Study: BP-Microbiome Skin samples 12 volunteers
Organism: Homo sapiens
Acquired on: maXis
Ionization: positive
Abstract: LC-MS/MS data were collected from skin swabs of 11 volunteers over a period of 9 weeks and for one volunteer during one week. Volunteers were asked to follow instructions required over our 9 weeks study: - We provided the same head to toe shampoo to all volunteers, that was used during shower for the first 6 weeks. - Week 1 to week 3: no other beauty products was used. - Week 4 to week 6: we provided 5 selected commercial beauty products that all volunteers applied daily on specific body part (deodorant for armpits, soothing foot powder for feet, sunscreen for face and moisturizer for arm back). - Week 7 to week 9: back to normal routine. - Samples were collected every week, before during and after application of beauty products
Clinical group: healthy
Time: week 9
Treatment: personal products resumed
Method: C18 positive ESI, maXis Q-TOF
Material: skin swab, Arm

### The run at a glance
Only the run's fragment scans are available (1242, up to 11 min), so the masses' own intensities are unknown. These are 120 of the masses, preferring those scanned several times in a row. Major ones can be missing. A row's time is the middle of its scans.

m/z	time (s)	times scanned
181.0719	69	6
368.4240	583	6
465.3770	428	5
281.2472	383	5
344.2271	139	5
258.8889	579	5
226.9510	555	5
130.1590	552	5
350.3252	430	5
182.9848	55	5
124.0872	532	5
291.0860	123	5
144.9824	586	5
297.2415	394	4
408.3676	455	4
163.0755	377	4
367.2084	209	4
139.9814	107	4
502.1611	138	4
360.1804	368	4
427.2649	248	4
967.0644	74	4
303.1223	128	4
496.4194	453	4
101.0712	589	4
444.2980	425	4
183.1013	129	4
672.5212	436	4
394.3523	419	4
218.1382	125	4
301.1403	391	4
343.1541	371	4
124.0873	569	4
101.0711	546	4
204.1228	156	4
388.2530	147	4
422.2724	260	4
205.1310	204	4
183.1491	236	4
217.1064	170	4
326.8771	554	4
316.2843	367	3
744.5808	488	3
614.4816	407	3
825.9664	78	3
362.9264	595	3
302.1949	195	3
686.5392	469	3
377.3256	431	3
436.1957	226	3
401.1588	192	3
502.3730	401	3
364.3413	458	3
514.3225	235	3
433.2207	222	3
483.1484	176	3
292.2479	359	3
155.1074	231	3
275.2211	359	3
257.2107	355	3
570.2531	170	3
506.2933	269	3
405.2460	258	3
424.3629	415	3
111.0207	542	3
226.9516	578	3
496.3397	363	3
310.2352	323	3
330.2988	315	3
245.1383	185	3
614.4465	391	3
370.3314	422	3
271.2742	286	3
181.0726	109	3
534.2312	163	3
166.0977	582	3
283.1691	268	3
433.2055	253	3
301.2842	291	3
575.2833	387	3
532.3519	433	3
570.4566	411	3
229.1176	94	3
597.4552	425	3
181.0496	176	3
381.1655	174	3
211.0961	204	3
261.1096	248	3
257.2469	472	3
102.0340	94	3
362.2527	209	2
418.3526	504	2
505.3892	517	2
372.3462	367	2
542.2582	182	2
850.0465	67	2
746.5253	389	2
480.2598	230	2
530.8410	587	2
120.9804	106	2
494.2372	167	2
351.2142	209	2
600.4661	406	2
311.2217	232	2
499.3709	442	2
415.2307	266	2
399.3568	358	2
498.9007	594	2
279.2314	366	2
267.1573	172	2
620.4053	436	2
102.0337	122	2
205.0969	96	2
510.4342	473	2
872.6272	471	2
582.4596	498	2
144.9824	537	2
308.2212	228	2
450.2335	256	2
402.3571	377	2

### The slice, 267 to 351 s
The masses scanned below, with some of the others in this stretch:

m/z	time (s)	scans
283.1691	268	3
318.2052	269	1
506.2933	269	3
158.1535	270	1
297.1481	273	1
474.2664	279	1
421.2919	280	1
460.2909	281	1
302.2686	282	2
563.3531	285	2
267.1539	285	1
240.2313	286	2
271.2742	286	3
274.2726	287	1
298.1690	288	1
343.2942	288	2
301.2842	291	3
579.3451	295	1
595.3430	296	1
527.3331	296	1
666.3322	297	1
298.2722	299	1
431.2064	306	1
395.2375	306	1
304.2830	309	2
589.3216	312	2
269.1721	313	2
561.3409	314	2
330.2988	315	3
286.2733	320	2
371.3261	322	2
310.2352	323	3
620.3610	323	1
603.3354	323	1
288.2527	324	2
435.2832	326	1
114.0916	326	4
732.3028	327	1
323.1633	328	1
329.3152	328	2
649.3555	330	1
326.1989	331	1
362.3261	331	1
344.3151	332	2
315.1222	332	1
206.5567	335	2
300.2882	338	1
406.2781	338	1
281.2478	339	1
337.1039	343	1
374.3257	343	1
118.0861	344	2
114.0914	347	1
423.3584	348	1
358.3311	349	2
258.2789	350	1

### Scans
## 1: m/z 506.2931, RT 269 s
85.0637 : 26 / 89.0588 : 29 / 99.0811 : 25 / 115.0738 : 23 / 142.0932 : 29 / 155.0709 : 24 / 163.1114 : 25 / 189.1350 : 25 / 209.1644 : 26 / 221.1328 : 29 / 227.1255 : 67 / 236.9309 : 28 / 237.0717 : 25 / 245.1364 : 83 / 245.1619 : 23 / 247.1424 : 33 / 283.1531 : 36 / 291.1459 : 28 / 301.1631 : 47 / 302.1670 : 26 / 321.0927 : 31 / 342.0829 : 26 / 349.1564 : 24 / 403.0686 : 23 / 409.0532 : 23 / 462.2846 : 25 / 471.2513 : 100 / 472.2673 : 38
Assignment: Low-mass fragments fit 89.0588 C4H9O2+. No confident formula. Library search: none.

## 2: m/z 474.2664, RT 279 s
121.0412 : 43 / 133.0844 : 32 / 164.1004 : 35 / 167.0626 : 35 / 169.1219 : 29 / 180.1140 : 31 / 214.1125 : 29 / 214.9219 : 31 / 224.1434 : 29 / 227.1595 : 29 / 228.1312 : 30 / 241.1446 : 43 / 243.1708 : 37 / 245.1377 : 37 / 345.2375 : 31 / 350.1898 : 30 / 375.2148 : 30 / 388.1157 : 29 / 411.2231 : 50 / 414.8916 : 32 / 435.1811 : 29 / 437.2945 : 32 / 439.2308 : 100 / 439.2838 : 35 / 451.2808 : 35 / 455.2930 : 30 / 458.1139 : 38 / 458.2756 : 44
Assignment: Precursor loses H2O + NH3 to 439.2308. No confident formula. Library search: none.

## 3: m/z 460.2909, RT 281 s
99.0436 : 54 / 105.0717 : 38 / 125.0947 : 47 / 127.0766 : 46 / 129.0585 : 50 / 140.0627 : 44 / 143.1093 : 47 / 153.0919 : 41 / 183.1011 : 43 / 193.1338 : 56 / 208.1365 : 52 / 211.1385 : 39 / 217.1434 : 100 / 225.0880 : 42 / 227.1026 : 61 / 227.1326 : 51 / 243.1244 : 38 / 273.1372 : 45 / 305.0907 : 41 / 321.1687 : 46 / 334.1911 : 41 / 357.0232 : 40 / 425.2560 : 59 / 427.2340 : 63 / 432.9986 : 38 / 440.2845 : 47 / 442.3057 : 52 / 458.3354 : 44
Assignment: Precursor loses HF to 440.2845, H2O + NH3 to 425.2560. Low-mass fragments fit 127.0766 C7H11O2+. No confident formula. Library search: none.

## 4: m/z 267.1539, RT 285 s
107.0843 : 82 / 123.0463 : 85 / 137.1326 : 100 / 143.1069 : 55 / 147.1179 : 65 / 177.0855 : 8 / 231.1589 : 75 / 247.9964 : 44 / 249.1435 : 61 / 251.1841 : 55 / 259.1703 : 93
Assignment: Precursor loses H2O to 249.1435. Low-mass fragments fit 137.1326 C10H17+. No confident formula. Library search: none.

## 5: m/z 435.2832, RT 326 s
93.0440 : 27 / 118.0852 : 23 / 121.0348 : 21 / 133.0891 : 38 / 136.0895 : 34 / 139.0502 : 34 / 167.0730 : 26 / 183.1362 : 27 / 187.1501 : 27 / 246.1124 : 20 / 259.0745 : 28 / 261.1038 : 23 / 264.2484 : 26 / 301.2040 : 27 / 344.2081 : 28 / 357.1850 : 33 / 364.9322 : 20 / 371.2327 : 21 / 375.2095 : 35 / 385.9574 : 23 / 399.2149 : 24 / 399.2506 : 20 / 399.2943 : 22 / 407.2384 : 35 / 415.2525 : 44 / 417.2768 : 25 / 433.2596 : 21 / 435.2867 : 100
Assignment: Best ion formula, uncertain: C24H39N2O5+. This scan alone may not settle the call.

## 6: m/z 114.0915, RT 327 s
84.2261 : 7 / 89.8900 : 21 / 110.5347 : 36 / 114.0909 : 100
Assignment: The ion is C6H12NO+. This scan alone may not settle the call.

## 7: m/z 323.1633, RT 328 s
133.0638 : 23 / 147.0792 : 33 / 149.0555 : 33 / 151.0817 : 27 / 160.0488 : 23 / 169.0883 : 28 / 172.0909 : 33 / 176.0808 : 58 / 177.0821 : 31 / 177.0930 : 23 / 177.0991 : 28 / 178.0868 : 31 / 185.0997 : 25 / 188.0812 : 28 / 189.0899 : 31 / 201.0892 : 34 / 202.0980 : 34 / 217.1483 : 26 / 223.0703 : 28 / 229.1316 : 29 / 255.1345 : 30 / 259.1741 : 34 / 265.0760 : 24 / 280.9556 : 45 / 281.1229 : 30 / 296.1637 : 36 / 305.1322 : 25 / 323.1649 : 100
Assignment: The ion is C21H23O3+. This scan alone may not settle the call. Some main peaks are unassigned, so the spectrum may be mixed.

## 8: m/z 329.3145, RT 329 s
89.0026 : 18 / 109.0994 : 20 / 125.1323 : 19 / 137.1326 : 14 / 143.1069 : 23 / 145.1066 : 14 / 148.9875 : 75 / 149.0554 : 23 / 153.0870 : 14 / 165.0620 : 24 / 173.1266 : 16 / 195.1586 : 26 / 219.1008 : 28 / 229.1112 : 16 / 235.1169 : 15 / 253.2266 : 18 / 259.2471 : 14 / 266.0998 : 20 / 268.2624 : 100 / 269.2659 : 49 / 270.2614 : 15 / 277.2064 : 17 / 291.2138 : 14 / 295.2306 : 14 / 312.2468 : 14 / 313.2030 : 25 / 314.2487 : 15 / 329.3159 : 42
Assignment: The ion is C19H41N2O2+. This scan alone may not settle the call. Some main peaks are unassigned, so the spectrum may be mixed.

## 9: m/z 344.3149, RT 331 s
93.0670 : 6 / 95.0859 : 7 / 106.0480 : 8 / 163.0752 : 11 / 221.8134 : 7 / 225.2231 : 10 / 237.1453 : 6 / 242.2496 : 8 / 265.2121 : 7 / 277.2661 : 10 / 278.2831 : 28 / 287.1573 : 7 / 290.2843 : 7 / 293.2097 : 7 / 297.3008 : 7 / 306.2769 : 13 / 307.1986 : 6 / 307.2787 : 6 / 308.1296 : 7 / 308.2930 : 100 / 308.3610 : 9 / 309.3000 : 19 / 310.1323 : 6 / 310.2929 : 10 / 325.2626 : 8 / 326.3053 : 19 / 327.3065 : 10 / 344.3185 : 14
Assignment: The ion is C20H42NO3+.
Peaks: 95.0859: C7H11+ | 225.2231: C15H29O+ | 242.2496: C15H32NO+ | 278.2831: C19H36N+ | 290.2843: C20H36N+ (loss of 3 H2O) | 308.2930: C20H38NO+ (loss of 2 H2O) | 326.3053: C20H40NO2+ (loss of H2O) | 344.3185: precursor

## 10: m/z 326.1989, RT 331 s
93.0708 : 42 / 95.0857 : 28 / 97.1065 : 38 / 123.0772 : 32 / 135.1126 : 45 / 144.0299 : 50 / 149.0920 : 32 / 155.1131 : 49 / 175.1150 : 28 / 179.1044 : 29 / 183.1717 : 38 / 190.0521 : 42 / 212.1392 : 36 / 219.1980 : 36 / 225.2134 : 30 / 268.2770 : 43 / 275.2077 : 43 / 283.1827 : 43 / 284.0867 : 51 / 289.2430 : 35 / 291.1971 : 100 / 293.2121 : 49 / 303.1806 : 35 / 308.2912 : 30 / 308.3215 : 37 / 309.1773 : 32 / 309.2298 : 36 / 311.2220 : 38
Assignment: Low-mass fragments fit 95.0857 C7H11+, 93.0708 C7H9+. No confident formula. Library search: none.

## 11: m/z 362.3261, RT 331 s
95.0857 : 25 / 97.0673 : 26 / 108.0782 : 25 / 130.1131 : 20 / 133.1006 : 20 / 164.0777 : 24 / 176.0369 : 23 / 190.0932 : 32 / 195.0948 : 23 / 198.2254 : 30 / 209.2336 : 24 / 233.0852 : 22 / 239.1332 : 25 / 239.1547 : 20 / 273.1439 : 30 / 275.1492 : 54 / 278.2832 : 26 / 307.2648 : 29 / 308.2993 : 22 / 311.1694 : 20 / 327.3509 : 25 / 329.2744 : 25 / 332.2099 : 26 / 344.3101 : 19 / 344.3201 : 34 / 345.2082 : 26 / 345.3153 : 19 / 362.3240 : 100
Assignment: Best ion formula, uncertain: C20H44NO4+. This scan alone may not settle the call. Some main peaks are unassigned, so the spectrum may be mixed.

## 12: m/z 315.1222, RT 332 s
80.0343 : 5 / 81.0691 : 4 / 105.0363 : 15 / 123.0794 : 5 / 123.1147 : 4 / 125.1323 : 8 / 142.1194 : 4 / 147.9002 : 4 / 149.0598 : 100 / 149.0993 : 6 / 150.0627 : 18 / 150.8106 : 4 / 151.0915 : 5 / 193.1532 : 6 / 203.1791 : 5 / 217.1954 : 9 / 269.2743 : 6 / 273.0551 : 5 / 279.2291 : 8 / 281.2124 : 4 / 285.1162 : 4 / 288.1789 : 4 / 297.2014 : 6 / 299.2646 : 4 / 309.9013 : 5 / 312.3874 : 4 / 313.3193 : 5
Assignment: [M+H]+ of C18H18O5; a weak lead is Diethylene glycol dibenzoate, O=C(OCCOCCOC(=O)c1ccccc1)c1ccccc1 or something close to it.
Peaks: 81.0691: C6H9+ | 123.0794: C8H11O+ | 149.0598: C9H9O2+
Chance of each structure for C18H18O5 [M+H]+: Diethylene glycol dibenzoate, O=C(OCCOCCOC(=O)c1ccccc1)c1ccccc1 (0.43) | not listed (0.57)

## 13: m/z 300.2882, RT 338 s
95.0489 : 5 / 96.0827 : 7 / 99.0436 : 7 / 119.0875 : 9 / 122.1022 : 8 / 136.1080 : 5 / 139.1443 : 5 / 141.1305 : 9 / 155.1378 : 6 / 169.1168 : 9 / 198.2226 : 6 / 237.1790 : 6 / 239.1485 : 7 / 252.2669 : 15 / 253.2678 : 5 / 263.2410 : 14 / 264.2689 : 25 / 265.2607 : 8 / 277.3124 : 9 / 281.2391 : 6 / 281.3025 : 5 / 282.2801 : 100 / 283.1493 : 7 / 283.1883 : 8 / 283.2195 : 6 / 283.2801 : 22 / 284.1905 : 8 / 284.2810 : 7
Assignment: The ion is C18H38NO2+.
Peaks: 95.0489: C6H7O+ | 99.0436: C5H7O2+ | 198.2226: C13H28N+ | 252.2669: C17H34N+ (loss of CH4O2) | 264.2689: C18H34N+ (loss of 2 H2O) | 282.2801: C18H36NO+ (loss of H2O)

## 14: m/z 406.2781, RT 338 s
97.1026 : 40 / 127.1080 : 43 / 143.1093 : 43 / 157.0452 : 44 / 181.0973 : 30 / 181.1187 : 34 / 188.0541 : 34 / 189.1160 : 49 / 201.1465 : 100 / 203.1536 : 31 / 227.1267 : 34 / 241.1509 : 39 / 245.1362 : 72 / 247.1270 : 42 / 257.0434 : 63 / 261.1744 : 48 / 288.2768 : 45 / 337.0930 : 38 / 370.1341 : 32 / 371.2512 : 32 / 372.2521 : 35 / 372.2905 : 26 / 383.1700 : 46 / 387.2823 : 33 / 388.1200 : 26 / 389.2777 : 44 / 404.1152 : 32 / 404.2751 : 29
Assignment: Best ion formula, uncertain: C20H40NO7+. This scan alone may not settle the call. Some main peaks are unassigned, so the spectrum may be mixed.

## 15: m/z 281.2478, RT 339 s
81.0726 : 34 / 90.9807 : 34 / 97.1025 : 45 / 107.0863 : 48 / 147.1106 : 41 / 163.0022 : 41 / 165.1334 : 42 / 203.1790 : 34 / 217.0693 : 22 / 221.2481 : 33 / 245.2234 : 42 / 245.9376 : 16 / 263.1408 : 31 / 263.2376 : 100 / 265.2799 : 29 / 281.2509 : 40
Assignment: The ion is C18H33O2+.

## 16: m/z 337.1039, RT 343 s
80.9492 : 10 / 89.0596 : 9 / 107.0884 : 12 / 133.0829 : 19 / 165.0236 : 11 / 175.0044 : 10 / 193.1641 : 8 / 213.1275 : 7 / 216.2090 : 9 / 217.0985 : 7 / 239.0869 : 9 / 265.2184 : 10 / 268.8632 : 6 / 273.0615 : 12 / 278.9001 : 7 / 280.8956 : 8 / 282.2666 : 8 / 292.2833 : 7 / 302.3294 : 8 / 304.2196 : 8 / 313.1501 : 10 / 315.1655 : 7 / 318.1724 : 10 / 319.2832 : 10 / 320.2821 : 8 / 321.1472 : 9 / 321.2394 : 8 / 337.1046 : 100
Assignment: Best ion formula, uncertain: C18H18NaO5+. Another ion of the same compound would help confirm this.

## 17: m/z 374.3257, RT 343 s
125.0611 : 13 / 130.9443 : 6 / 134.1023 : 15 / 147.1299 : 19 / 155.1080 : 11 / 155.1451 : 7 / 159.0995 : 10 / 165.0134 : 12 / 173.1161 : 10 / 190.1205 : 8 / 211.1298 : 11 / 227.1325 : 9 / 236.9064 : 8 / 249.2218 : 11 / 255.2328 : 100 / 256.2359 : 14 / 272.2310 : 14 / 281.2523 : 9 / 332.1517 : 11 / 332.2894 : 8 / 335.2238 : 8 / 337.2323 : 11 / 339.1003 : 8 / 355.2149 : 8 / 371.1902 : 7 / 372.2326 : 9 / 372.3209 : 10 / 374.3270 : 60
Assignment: Best ion formula, uncertain: C21H44NO4+. This scan alone may not settle the call.

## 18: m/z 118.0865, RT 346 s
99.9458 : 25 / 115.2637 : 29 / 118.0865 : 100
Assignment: The ion is C5H12NO2+. This scan alone may not settle the call.

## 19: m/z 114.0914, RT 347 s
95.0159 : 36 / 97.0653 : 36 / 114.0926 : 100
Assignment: Best ion formula, uncertain: C6H12NO+.
Peaks: 97.0653: C6H9O+ (loss of NH3) | 114.0926: precursor

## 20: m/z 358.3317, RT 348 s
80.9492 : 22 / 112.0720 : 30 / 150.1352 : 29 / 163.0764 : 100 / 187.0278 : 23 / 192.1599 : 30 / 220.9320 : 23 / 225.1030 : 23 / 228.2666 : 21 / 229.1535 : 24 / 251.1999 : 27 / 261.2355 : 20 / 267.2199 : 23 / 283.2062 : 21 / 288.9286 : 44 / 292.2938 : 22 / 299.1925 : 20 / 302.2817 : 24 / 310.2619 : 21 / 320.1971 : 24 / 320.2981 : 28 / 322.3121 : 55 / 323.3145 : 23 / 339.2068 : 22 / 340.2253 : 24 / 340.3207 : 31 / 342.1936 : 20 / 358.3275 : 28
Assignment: Best ion formula, uncertain: C21H44NO3+. Some main peaks are unassigned, so the spectrum may be mixed.

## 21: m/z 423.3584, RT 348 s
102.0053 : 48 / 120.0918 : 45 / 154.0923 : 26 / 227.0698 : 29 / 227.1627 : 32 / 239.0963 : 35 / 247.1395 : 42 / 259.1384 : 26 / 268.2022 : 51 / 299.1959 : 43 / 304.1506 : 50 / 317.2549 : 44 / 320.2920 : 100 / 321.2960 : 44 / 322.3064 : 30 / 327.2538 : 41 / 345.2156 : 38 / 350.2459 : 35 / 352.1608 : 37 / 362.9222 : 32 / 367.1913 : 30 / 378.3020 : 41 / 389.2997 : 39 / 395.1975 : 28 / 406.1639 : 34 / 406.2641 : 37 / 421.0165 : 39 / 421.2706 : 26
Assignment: Best ion formula, uncertain: C25H47N2O3+. This scan alone may not settle the call. Some main peaks are unassigned, so the spectrum may be mixed.

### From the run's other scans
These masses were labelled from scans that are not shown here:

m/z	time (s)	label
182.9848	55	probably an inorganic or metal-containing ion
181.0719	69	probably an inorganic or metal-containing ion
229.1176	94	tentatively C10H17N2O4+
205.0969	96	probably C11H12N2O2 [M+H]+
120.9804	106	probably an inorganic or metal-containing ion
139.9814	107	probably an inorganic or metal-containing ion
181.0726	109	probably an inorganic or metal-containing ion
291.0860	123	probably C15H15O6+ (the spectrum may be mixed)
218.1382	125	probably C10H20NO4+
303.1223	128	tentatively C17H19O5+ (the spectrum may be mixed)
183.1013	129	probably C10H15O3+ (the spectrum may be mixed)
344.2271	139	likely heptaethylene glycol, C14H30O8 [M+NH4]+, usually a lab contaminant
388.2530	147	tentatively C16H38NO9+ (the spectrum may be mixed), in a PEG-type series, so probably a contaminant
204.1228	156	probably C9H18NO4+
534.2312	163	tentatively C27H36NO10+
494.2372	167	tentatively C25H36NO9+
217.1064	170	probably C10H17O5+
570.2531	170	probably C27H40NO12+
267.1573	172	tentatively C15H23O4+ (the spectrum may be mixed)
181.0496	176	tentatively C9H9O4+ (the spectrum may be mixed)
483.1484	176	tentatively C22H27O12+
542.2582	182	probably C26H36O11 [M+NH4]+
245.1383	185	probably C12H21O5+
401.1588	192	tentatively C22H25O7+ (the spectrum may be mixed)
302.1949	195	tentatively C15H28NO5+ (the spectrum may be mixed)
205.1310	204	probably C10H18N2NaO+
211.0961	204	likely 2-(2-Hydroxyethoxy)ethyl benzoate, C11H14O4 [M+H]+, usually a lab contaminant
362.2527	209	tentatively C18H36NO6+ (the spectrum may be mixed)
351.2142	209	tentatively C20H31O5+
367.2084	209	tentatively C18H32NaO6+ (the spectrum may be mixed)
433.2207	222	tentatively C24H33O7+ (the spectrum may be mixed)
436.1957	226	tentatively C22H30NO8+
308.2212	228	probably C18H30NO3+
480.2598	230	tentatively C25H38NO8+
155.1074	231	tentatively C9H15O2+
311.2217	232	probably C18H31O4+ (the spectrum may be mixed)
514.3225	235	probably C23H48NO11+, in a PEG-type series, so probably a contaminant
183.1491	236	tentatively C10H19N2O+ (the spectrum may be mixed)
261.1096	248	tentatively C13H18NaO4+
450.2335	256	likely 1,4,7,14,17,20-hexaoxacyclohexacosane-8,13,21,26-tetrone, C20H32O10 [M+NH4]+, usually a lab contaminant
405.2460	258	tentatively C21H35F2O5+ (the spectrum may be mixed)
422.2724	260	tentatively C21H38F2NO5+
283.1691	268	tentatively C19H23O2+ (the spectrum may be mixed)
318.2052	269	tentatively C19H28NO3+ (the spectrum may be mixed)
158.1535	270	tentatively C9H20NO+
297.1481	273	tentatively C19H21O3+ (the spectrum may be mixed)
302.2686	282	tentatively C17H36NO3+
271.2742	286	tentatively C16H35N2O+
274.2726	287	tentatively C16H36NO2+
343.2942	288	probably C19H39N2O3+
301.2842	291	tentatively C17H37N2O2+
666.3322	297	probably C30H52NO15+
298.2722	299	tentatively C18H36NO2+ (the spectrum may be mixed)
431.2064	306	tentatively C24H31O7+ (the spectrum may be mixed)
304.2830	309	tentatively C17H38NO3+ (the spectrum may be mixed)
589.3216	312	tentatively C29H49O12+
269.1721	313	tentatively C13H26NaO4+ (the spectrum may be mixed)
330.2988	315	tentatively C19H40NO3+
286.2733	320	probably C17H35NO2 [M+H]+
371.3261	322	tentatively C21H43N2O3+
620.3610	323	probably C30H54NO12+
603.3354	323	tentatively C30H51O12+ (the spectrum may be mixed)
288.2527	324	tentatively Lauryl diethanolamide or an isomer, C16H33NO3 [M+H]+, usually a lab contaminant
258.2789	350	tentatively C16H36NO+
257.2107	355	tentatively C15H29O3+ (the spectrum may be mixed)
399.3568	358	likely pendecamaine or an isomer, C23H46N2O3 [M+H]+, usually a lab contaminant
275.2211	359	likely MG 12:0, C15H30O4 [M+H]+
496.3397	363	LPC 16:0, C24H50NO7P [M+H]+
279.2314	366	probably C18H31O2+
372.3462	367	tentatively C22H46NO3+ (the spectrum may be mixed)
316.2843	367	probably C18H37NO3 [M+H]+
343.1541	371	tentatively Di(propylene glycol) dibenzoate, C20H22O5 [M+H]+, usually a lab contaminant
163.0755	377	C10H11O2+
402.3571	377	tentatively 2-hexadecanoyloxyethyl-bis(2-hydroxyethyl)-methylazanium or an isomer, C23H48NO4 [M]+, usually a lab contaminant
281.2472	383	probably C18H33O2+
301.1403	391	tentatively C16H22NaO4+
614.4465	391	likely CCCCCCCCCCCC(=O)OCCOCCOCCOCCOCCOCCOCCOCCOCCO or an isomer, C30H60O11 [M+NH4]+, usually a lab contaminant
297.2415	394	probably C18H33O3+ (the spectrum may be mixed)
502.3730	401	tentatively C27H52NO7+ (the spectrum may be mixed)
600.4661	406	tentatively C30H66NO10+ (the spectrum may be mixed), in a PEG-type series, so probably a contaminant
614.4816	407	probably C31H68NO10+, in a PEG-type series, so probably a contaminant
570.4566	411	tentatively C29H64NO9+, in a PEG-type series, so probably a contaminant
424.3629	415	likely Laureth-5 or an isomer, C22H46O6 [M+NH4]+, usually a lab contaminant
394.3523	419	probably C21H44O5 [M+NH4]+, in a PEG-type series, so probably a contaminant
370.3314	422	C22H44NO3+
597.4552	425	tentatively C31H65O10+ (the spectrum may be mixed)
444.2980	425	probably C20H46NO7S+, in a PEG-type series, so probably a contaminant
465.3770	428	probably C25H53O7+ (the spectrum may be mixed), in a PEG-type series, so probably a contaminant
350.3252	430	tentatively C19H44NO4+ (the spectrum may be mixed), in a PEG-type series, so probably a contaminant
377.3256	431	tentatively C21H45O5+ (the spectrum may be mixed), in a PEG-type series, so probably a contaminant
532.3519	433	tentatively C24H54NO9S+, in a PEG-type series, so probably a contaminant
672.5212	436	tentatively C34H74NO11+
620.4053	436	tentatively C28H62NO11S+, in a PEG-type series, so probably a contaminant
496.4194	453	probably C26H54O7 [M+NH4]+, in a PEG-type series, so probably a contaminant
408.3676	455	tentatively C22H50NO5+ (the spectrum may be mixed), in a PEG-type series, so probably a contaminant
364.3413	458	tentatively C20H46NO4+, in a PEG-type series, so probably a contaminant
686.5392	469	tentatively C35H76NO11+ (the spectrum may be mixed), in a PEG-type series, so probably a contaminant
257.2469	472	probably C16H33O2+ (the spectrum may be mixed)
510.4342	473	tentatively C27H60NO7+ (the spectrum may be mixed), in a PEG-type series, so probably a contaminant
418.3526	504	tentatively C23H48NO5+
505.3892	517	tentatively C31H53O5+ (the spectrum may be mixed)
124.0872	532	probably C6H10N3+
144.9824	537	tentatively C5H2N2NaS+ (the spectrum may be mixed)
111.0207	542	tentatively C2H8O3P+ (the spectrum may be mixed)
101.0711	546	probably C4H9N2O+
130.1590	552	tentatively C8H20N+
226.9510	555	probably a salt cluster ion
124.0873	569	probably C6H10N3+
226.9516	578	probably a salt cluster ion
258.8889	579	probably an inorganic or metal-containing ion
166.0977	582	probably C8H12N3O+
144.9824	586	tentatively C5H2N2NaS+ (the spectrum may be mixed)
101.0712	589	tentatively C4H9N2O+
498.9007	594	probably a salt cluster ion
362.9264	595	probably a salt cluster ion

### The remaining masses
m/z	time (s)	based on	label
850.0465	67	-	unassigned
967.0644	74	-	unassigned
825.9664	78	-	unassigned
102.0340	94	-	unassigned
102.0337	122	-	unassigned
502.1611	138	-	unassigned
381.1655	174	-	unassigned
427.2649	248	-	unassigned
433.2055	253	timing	probably [M+H]+ of the molecule that gives 450.2335 (C20H32O10), usually a lab contaminant
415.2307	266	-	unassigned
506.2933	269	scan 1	unassigned
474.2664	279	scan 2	unassigned
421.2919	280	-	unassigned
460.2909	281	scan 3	unassigned
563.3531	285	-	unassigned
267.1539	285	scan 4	unassigned
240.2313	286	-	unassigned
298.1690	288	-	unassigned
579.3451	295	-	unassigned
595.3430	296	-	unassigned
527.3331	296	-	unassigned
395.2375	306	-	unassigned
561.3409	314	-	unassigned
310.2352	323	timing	probably [M+Na]+ of the molecule that gives 288.2527 (tentatively Lauryl diethanolamide or an isomer), usually a lab contaminant
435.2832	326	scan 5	tentatively C24H39N2O5+
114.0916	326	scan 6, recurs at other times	probably C6H12NO+ (perhaps background, or a peak's tail)
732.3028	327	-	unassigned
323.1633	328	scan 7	probably C21H23O3+ (the spectrum may be mixed)
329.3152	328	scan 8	probably C19H41N2O2+ (the spectrum may be mixed)
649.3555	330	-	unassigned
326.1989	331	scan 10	unassigned
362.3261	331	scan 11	tentatively C20H44NO4+ (the spectrum may be mixed)
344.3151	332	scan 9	C20H42NO3+
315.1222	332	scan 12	tentatively Diethylene glycol dibenzoate or an isomer, C18H18O5 [M+H]+, usually a lab contaminant
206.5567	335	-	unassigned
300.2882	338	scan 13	C18H38NO2+
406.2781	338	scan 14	tentatively C20H40NO7+ (the spectrum may be mixed)
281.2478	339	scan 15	probably C18H33O2+
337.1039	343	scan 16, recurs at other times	tentatively C18H18NaO5+ (perhaps background, or a peak's tail)
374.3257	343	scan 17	tentatively C21H44NO4+
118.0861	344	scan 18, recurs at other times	probably C5H12NO2+ (perhaps background, or a peak's tail)
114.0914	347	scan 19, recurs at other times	tentatively C6H12NO+ (perhaps background, or a peak's tail)
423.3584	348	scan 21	tentatively C25H47N2O3+ (the spectrum may be mixed)
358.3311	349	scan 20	tentatively C21H44NO3+ (the spectrum may be mixed)
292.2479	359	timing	probably [M+NH4]+ of the molecule that gives 275.2211 (likely MG 12:0)
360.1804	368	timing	probably [M+NH4]+ of the molecule that gives 343.1541 (tentatively Di(propylene glycol) dibenzoate), usually a lab contaminant
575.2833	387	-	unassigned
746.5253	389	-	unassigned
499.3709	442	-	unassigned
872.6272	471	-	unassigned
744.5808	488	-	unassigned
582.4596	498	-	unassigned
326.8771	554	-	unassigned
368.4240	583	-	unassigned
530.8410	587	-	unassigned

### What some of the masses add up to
- At 256 s, 2 masses probably come from one molecule, likely 1,4,7,14,17,20-hexaoxacyclohexacosane-8,13,21,26-tetrone (C20H32O10), usually a lab contaminant: 450.2335 [M+NH4]+ and 433.2055 [M+H]+.
- At 324 s, 2 masses probably come from one molecule, tentatively Lauryl diethanolamide or an isomer (C16H33NO3), usually a lab contaminant: 288.2527 [M+H]+ and 310.2352 [M+Na]+.
- At 359 s, 2 masses probably come from one molecule, likely MG 12:0 (C15H30O4): 275.2211 [M+H]+ and 292.2479 [M+NH4]+.
- At 371 s, 2 masses probably come from one molecule, tentatively Di(propylene glycol) dibenzoate (C20H22O5), usually a lab contaminant: 343.1541 [M+H]+ and 360.1804 [M+NH4]+.